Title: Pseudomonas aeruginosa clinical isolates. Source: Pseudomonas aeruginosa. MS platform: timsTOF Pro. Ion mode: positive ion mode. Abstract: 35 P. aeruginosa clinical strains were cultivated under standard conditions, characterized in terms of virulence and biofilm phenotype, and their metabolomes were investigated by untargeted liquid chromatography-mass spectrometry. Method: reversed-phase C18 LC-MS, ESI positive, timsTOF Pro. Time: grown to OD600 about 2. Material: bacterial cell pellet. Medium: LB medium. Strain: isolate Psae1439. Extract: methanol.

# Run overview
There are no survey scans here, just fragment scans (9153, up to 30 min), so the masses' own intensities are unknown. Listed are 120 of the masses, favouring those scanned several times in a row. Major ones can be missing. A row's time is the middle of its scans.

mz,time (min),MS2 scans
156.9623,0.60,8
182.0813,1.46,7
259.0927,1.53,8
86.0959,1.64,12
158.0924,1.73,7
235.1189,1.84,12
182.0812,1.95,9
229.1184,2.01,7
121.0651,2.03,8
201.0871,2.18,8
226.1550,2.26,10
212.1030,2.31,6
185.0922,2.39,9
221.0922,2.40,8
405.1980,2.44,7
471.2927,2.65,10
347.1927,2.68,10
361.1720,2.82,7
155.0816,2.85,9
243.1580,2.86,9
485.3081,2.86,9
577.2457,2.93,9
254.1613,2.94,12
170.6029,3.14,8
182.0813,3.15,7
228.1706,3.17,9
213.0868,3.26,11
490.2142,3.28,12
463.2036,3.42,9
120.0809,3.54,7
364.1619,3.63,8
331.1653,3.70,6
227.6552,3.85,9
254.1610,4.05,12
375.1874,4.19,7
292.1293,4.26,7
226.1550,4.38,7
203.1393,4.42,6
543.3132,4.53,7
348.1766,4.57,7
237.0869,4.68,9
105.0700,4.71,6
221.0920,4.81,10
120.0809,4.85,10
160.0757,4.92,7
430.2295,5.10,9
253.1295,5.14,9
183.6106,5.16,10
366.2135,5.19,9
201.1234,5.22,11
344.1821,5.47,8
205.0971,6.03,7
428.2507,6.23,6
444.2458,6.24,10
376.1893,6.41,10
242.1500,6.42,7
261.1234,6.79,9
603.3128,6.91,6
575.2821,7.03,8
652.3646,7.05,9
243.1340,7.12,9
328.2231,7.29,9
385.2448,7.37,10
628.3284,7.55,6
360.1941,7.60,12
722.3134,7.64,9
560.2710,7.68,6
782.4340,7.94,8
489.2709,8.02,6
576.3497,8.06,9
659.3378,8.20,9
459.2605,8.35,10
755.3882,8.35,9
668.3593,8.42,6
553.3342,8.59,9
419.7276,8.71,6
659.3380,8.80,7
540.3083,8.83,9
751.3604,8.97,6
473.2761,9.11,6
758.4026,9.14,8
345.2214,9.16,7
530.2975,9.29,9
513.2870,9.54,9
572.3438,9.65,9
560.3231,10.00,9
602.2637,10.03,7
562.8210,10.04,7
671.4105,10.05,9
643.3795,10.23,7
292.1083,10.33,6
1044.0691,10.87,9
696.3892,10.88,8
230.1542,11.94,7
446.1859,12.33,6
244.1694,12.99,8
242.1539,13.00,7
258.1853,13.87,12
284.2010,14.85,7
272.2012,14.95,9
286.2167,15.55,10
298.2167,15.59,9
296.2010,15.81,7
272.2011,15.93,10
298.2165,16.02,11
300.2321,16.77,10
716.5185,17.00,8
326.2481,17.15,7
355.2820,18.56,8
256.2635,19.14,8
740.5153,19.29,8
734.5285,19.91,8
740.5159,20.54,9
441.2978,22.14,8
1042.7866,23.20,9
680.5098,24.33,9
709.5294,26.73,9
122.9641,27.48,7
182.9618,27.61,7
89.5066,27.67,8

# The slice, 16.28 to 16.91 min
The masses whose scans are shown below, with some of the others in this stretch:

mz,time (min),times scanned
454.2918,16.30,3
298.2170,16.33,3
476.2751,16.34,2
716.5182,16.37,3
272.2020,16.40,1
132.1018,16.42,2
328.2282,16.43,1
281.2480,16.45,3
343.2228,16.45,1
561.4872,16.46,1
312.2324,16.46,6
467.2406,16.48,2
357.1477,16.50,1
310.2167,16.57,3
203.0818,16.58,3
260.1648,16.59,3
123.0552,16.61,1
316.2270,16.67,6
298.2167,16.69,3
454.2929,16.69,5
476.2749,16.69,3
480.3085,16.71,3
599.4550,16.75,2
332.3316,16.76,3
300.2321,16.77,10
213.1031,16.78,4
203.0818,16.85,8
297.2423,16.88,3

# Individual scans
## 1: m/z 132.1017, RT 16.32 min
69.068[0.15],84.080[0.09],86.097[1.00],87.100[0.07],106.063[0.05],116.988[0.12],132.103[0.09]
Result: Assigned product ions: 86.097 C5H12N+, 84.080 C5H10N+. Likely formula C6H13NO2 ([M+H]+, ion C6H14NO2+). Likely class: Carboxylic acids and derivatives.
Possible structures for C6H13NO2 [M+H]+ (probability): Leucine, CC(C)CC(N)C(=O)O 0.31; Isoleucine, CCC(C)C(N)C(=O)O 0.05; something else 0.64

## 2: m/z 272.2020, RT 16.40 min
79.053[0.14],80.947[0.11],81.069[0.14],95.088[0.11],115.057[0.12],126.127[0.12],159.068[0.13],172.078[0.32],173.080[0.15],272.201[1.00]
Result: Ion formula C18H26NO+; adduct and structure open. This scan alone may not settle the call.

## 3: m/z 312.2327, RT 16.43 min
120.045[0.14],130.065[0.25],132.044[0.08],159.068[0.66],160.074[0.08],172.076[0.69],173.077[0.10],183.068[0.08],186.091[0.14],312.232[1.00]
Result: Likely formula C21H29NO ([M+H]+, ion C21H30NO+).
Possible structures for C21H29NO [M+H]+ (probability): 2-(3'-(2'-hexylcyclopropyl)propyl)-4-hydroxyquinoline, CCCCCCC1CC1CCCc1cc(=O)c2ccccc2[nH]1 0.08; CCCCCCCCCC=CCc1cc(=O)c2ccccc2[nH]1 (in silico) 0.07; something else 0.85

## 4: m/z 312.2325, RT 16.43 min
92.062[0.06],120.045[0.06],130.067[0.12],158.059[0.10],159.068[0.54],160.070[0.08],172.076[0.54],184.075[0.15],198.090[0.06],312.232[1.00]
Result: Likely formula C21H29NO ([M+H]+, ion C21H30NO+). Likely class: Quinolines and derivatives. This scan alone may not settle the call.
Possible structures for C21H29NO [M+H]+ (probability): 2-(3'-(2'-hexylcyclopropyl)propyl)-4-hydroxyquinoline, CCCCCCC1CC1CCCc1cc(=O)c2ccccc2[nH]1 0.17; something else 0.83

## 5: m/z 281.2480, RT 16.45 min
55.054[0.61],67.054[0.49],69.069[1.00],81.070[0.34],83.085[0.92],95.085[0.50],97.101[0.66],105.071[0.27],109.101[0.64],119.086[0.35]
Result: Peaks explained: 109.101 C8H13+, 97.101 C7H13+, 95.085 C7H11+, 83.085 C6H11+, 69.069 C5H9+, 55.054 C4H7+. Ion formula C18H33O2+; adduct and structure open. Likely class: Fatty Acyls.

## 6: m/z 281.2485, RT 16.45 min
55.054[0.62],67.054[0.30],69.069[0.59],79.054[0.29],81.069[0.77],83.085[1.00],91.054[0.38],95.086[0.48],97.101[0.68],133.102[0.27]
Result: Ion formula C18H33O2+; adduct and structure open.

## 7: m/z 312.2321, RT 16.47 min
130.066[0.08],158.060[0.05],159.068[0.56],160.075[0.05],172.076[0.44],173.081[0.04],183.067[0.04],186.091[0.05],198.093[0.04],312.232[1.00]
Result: Likely formula C21H29NO ([M+H]+, ion C21H30NO+).
Possible structures for C21H29NO [M+H]+ (probability): 2-(3'-(2'-hexylcyclopropyl)propyl)-4-hydroxyquinoline, CCCCCCC1CC1CCCc1cc(=O)c2ccccc2[nH]1 0.08; CCCCCCCCCC=CCc1cc(=O)c2ccccc2[nH]1 (in silico) 0.07; something else 0.85

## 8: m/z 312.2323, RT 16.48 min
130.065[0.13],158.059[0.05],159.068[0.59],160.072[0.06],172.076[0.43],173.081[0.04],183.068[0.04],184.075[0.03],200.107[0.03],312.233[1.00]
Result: Likely formula C21H29NO ([M+H]+, ion C21H30NO+).
Possible structures for C21H29NO [M+H]+ (probability): 2-(3'-(2'-hexylcyclopropyl)propyl)-4-hydroxyquinoline, CCCCCCC1CC1CCCc1cc(=O)c2ccccc2[nH]1 0.08; CCCCCCCCCC=CCc1cc(=O)c2ccccc2[nH]1 (in silico) 0.07; something else 0.85

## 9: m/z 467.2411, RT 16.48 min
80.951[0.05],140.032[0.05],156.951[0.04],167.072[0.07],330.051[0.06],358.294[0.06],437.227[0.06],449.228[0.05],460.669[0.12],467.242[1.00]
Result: Best ion formula, uncertain: C26H36NaO6+. This scan alone may not settle the call.

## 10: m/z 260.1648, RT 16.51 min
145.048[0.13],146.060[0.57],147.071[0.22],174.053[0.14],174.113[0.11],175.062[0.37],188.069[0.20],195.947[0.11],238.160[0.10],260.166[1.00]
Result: Ion formula C16H22NO2+; adduct and structure open. This scan alone may not settle the call.

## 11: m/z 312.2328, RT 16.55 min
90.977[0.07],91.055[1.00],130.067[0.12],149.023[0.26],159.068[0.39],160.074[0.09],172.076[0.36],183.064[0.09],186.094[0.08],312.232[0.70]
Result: Likely formula C21H29NO ([M+H]+, ion C21H30NO+). Likely class: Quinolines and derivatives. This scan alone may not settle the call.
Possible structures for C21H29NO [M+H]+ (probability): 2-(3'-(2'-hexylcyclopropyl)propyl)-4-hydroxyquinoline, CCCCCCC1CC1CCCc1cc(=O)c2ccccc2[nH]1 0.13; something else 0.87

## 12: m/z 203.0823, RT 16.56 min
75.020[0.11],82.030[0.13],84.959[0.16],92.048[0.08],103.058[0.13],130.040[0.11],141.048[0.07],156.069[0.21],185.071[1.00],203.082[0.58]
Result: Precursor loses H2O to 185.071. Likely Vasicinone, O=c1c2ccccc2nc2n1CCC2O (C11H10N2O2, [M+H]+). This scan alone may not settle the call.
Possible structures for C11H10N2O2 [M+H]+ (probability): Vasicinone, O=c1c2ccccc2nc2n1CCC2O 0.77; something else 0.23

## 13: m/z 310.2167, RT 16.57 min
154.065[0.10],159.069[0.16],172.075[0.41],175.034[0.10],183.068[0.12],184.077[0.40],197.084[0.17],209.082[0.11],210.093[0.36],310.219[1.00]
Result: No annotation.

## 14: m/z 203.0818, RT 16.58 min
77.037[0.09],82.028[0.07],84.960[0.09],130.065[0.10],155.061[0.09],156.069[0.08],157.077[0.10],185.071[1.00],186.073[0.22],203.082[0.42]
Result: Precursor loses H2O to 185.071. Likely Vasicinone, O=c1c2ccccc2nc2n1CCC2O (C11H10N2O2, [M+H]+). This scan alone may not settle the call.
Possible structures for C11H10N2O2 [M+H]+ (probability): Vasicinone, O=c1c2ccccc2nc2n1CCC2O 0.83; something else 0.17

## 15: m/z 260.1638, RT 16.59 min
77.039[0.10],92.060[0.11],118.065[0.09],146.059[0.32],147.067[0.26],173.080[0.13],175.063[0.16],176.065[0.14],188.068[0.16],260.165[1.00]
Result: Ion formula C16H22NO2+; adduct and structure open. This scan alone may not settle the call.

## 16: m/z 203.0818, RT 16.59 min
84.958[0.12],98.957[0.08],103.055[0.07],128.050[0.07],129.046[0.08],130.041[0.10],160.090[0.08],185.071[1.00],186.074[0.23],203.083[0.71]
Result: Precursor loses H2O to 185.071. By mass alone: 128.050 C9H6N+. Tentative formulas, best first: C11H11N2O2+, score 0.92. The first would be C11H10N2O2 as [M+H]+.

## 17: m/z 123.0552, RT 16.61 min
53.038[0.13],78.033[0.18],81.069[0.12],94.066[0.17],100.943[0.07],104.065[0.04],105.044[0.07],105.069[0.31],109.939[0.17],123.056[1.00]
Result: Precursor loses H2O to 105.044, CH3NO to 78.033. Best ion formula, uncertain: C6H7N2O+.

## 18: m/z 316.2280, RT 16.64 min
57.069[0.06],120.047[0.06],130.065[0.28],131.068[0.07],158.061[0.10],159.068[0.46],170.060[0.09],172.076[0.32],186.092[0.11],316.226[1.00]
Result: Best ion formula, uncertain: C20H30NO2+.

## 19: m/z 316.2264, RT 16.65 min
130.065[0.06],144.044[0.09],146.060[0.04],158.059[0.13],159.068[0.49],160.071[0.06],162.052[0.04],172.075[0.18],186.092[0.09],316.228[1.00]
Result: Assigned product ions: 172.075 C11H10NO+, 158.059 C10H8NO+, 144.044 C9H6NO+. Likely formula C20H29NO2 ([M+H]+, ion C20H30NO2+). Likely class: Quinolines and derivatives.
Possible structures for C20H29NO2 [M+H]+ (probability): CCCCCCCCCCCc1cc(O)c2ccccc2[n+]1[O-] (in silico) 0.13; something else 0.87

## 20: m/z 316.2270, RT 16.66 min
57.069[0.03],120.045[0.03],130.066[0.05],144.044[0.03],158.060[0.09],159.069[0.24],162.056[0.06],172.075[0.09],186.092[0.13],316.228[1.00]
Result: Likely formula C20H29NO2 ([M+H]+, ion C20H30NO2+).
Possible structures for C20H29NO2 [M+H]+ (probability): CCCCCCCCCCCc1cc(O)c2ccccc2[n+]1[O-] (in silico) 0.13; something else 0.87

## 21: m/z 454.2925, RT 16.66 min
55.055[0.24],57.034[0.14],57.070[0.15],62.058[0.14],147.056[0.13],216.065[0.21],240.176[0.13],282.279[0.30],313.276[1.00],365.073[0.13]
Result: lysophosphatidylethanolamine; LPE 16:0; C21H44NO7P; [M+H]+. Branching and the place of the chain on the backbone are not determined.

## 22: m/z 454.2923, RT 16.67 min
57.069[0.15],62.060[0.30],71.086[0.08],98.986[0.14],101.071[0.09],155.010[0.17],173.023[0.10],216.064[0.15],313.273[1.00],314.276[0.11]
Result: Lipid: LPE 16:0 (C21H44NO7P, [M+H]+). Branching and the place of the chain on the backbone are not determined.

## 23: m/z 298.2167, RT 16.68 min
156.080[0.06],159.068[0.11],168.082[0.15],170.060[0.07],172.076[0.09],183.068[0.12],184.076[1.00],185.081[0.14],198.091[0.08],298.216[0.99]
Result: Comes out with scan 19, and the two masses fit one molecule, C20H29NO2, as [M+H]+ there and [M+H-H2O]+ here. That would make the ion C20H28NO+.

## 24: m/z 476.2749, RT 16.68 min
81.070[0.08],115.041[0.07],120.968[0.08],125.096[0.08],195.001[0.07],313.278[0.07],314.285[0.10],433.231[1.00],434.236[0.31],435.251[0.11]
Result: Comes out with scan 21, and the two masses fit one molecule, C21H44NO7P, as [M+H]+ there and [M+Na]+ here. Tentatively the lipid LPE 16:0 (C21H44NO7P, [M+Na]+).

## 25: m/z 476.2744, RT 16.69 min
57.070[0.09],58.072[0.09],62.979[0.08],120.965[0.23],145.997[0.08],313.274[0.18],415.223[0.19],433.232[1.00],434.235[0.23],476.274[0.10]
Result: Appears at about the same time as scan 21, and together they fit one molecule, C21H44NO7P, as [M+H]+ there and [M+Na]+ here. Tentatively the lipid LPE 16:0 (C21H44NO7P, [M+Na]+).

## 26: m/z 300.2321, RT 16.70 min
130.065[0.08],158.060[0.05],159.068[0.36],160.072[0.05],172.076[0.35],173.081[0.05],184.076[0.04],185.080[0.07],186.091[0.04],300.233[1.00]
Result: Tentatively 2-Undecyl-4(1H)-quinolinone, CCCCCCCCCCCc1cc(=O)c2ccccc2[nH]1 or a related isomer (C20H29NO, [M+H]+). Likely class: Quinolines and derivatives.

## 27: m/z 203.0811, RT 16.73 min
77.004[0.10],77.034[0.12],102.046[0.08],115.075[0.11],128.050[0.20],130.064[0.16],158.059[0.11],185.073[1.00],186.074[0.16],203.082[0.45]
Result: Precursor loses C2H5NO2 to 128.050. Ion formula C11H11N2O2+; adduct and structure open. This scan alone may not settle the call.

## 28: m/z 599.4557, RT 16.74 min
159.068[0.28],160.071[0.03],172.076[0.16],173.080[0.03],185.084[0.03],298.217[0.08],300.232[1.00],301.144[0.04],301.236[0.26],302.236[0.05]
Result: Comes out with scan 26, and the two masses fit one molecule, C20H29NO, as [M+H]+ there and [2M+H]+ here. That would make the ion C40H59N2O2+.

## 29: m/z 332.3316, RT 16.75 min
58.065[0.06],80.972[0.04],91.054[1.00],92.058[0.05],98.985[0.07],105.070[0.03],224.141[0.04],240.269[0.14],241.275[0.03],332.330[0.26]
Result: Likely Benzyl-dimethyl-tetradecylammonium, CCCCCCCCCCCCCC[N+](C)(C)Cc1ccccc1 or a close isomer (C23H42N, [M]+). Likely class: Benzene and substituted derivatives. This scan alone may not settle the call.

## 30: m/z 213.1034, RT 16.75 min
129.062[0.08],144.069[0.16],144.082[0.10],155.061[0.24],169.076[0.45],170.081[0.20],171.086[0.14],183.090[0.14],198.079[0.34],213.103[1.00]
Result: Likely formula C13H12N2O ([M+H]+, ion C13H13N2O+). This scan alone may not settle the call.
Possible structures for C13H12N2O [M+H]+ (probability): 6-Methoxyharman, COc1ccc2[nH]c3c(C)nccc3c2c1 0.35; Harmine, COc1ccc2c(c1)[nH]c1c(C)nccc12 0.13; something else 0.52

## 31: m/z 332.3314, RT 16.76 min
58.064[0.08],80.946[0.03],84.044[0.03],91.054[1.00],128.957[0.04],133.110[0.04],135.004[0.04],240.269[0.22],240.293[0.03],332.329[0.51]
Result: By mass alone: 91.054 C7H7+. Commonly read as 91.054 (benzyl or tropylium), though other structures fit. Tentative formulas, best first: C23H42N+, score 0.41.

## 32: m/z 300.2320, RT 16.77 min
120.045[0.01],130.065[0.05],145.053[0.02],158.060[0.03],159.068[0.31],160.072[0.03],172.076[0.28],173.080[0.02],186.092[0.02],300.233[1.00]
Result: Peaks explained: 172.076 C11H10NO+, 130.065 C9H8N+. Ion formula C20H30NO+; adduct and structure open.

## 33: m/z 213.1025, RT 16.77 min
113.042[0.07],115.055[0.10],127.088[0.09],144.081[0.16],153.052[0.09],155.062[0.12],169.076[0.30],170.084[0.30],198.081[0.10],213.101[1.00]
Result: Likely formula C13H12N2O ([M+H]+, ion C13H13N2O+). This scan alone may not settle the call.
Possible structures for C13H12N2O [M+H]+ (probability): Harmine, COc1ccc2c(c1)[nH]c1c(C)nccc12 0.31; 6-Methoxyharman, COc1ccc2[nH]c3c(C)nccc3c2c1 0.11; something else 0.58

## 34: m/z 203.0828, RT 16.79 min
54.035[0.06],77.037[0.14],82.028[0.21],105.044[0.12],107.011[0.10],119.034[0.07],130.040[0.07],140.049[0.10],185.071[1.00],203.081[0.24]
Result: By mass alone: 105.044 C6H5N2+, 54.035 C3H4N+.

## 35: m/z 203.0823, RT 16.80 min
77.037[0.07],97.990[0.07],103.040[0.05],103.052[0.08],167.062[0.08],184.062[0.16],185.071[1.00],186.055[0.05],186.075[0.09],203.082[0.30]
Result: Precursor loses H2O to 185.071. Likely Vasicinone, O=c1c2ccccc2nc2n1CCC2O (C11H10N2O2, [M+H]+). This scan alone may not settle the call.
Possible structures for C11H10N2O2 [M+H]+ (probability): Vasicinone, O=c1c2ccccc2nc2n1CCC2O 0.81; something else 0.19

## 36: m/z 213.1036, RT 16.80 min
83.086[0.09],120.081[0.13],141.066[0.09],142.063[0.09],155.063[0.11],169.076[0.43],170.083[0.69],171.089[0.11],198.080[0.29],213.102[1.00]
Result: Likely Harmine, COc1ccc2c(c1)[nH]c1c(C)nccc12 (C13H12N2O, [M+H]+).
Possible structures for C13H12N2O [M+H]+ (probability): Harmine, COc1ccc2c(c1)[nH]c1c(C)nccc12 0.84; something else 0.16

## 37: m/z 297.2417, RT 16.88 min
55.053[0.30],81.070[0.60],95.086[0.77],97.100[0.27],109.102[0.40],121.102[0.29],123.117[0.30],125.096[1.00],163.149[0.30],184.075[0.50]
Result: Fragments: 125.096 C8H13O+, 109.102 C8H13+, 95.086 C7H11+, 81.070 C6H9+. Level 3: C18H32O3 | [M+H]+ | FA 18:2;O or isomer.

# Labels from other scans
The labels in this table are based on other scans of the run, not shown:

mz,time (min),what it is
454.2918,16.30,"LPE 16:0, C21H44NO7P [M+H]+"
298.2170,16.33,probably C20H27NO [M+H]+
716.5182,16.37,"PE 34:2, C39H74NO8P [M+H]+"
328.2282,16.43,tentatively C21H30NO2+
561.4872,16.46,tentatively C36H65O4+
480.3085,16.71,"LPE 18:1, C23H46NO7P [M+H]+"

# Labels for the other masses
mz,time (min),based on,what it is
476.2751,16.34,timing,probably [M+Na]+ of the molecule that gives 454.2918 (LPE 16:0)
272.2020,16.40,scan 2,probably C18H26NO+
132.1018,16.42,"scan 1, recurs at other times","probably C6H13NO2 [M+H]+ (perhaps background, or a peak's tail)"
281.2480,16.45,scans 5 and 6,C18H33O2+
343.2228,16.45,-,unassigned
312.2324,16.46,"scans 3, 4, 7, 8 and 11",probably C21H29NO [M+H]+
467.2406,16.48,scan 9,tentatively C26H36NaO6+
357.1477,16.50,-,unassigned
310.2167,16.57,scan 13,unassigned
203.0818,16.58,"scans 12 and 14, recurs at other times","likely Vasicinone, C11H10N2O2 [M+H]+ (perhaps background, or a peak's tail)"
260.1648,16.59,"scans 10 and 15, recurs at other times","probably C16H22NO2+ (perhaps background, or a peak's tail)"
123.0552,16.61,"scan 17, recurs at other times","tentatively C6H7N2O+ (perhaps background, or a peak's tail)"
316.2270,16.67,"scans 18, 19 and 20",probably C20H29NO2 [M+H]+
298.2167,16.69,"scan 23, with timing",probably [M+H-H2O]+ of the molecule that gives 316.2270 (C20H29NO2)
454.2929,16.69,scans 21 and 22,"LPE 16:0, C21H44NO7P [M+H]+"
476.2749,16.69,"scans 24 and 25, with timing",probably [M+Na]+ of the molecule that gives 454.2929 (LPE 16:0)
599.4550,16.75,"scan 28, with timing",probably [2M+H]+ of the molecule that gives 300.2321 (tentatively 2-Undecyl-4(1H)-quinolinone or an isomer)
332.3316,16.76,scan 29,"likely Benzyl-dimethyl-tetradecylammonium or an isomer, C23H42N [M]+, usually a lab contaminant"
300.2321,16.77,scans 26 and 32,"tentatively 2-Undecyl-4(1H)-quinolinone or an isomer, C20H29NO [M+H]+"
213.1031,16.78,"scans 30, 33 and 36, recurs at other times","likely Harmine, C13H12N2O [M+H]+ (perhaps background, or a peak's tail)"
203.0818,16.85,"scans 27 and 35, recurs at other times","likely Vasicinone, C11H10N2O2 [M+H]+ (perhaps background, or a peak's tail)"
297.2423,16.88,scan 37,"tentatively FA 18:2;O or an isomer, C18H32O3 [M+H]+"

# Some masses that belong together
- At 16.30 min, 2 masses probably come from one molecule, LPE 16:0 (C21H44NO7P): 454.2918 [M+H]+ and 476.2751 [M+Na]+.
- At 16.67 min, 2 masses probably come from one molecule, C20H29NO2: 316.2270 [M+H]+ and 298.2167 [M+H-H2O]+.
- At 16.69 min, 2 masses probably come from one molecule, LPE 16:0 (C21H44NO7P): 454.2929 [M+H]+ and 476.2749 [M+Na]+.
- At 16.77 min, 2 masses probably come from one molecule, tentatively 2-Undecyl-4(1H)-quinolinone or an isomer (C20H29NO): 300.2321 [M+H]+ and 599.4550 [2M+H]+.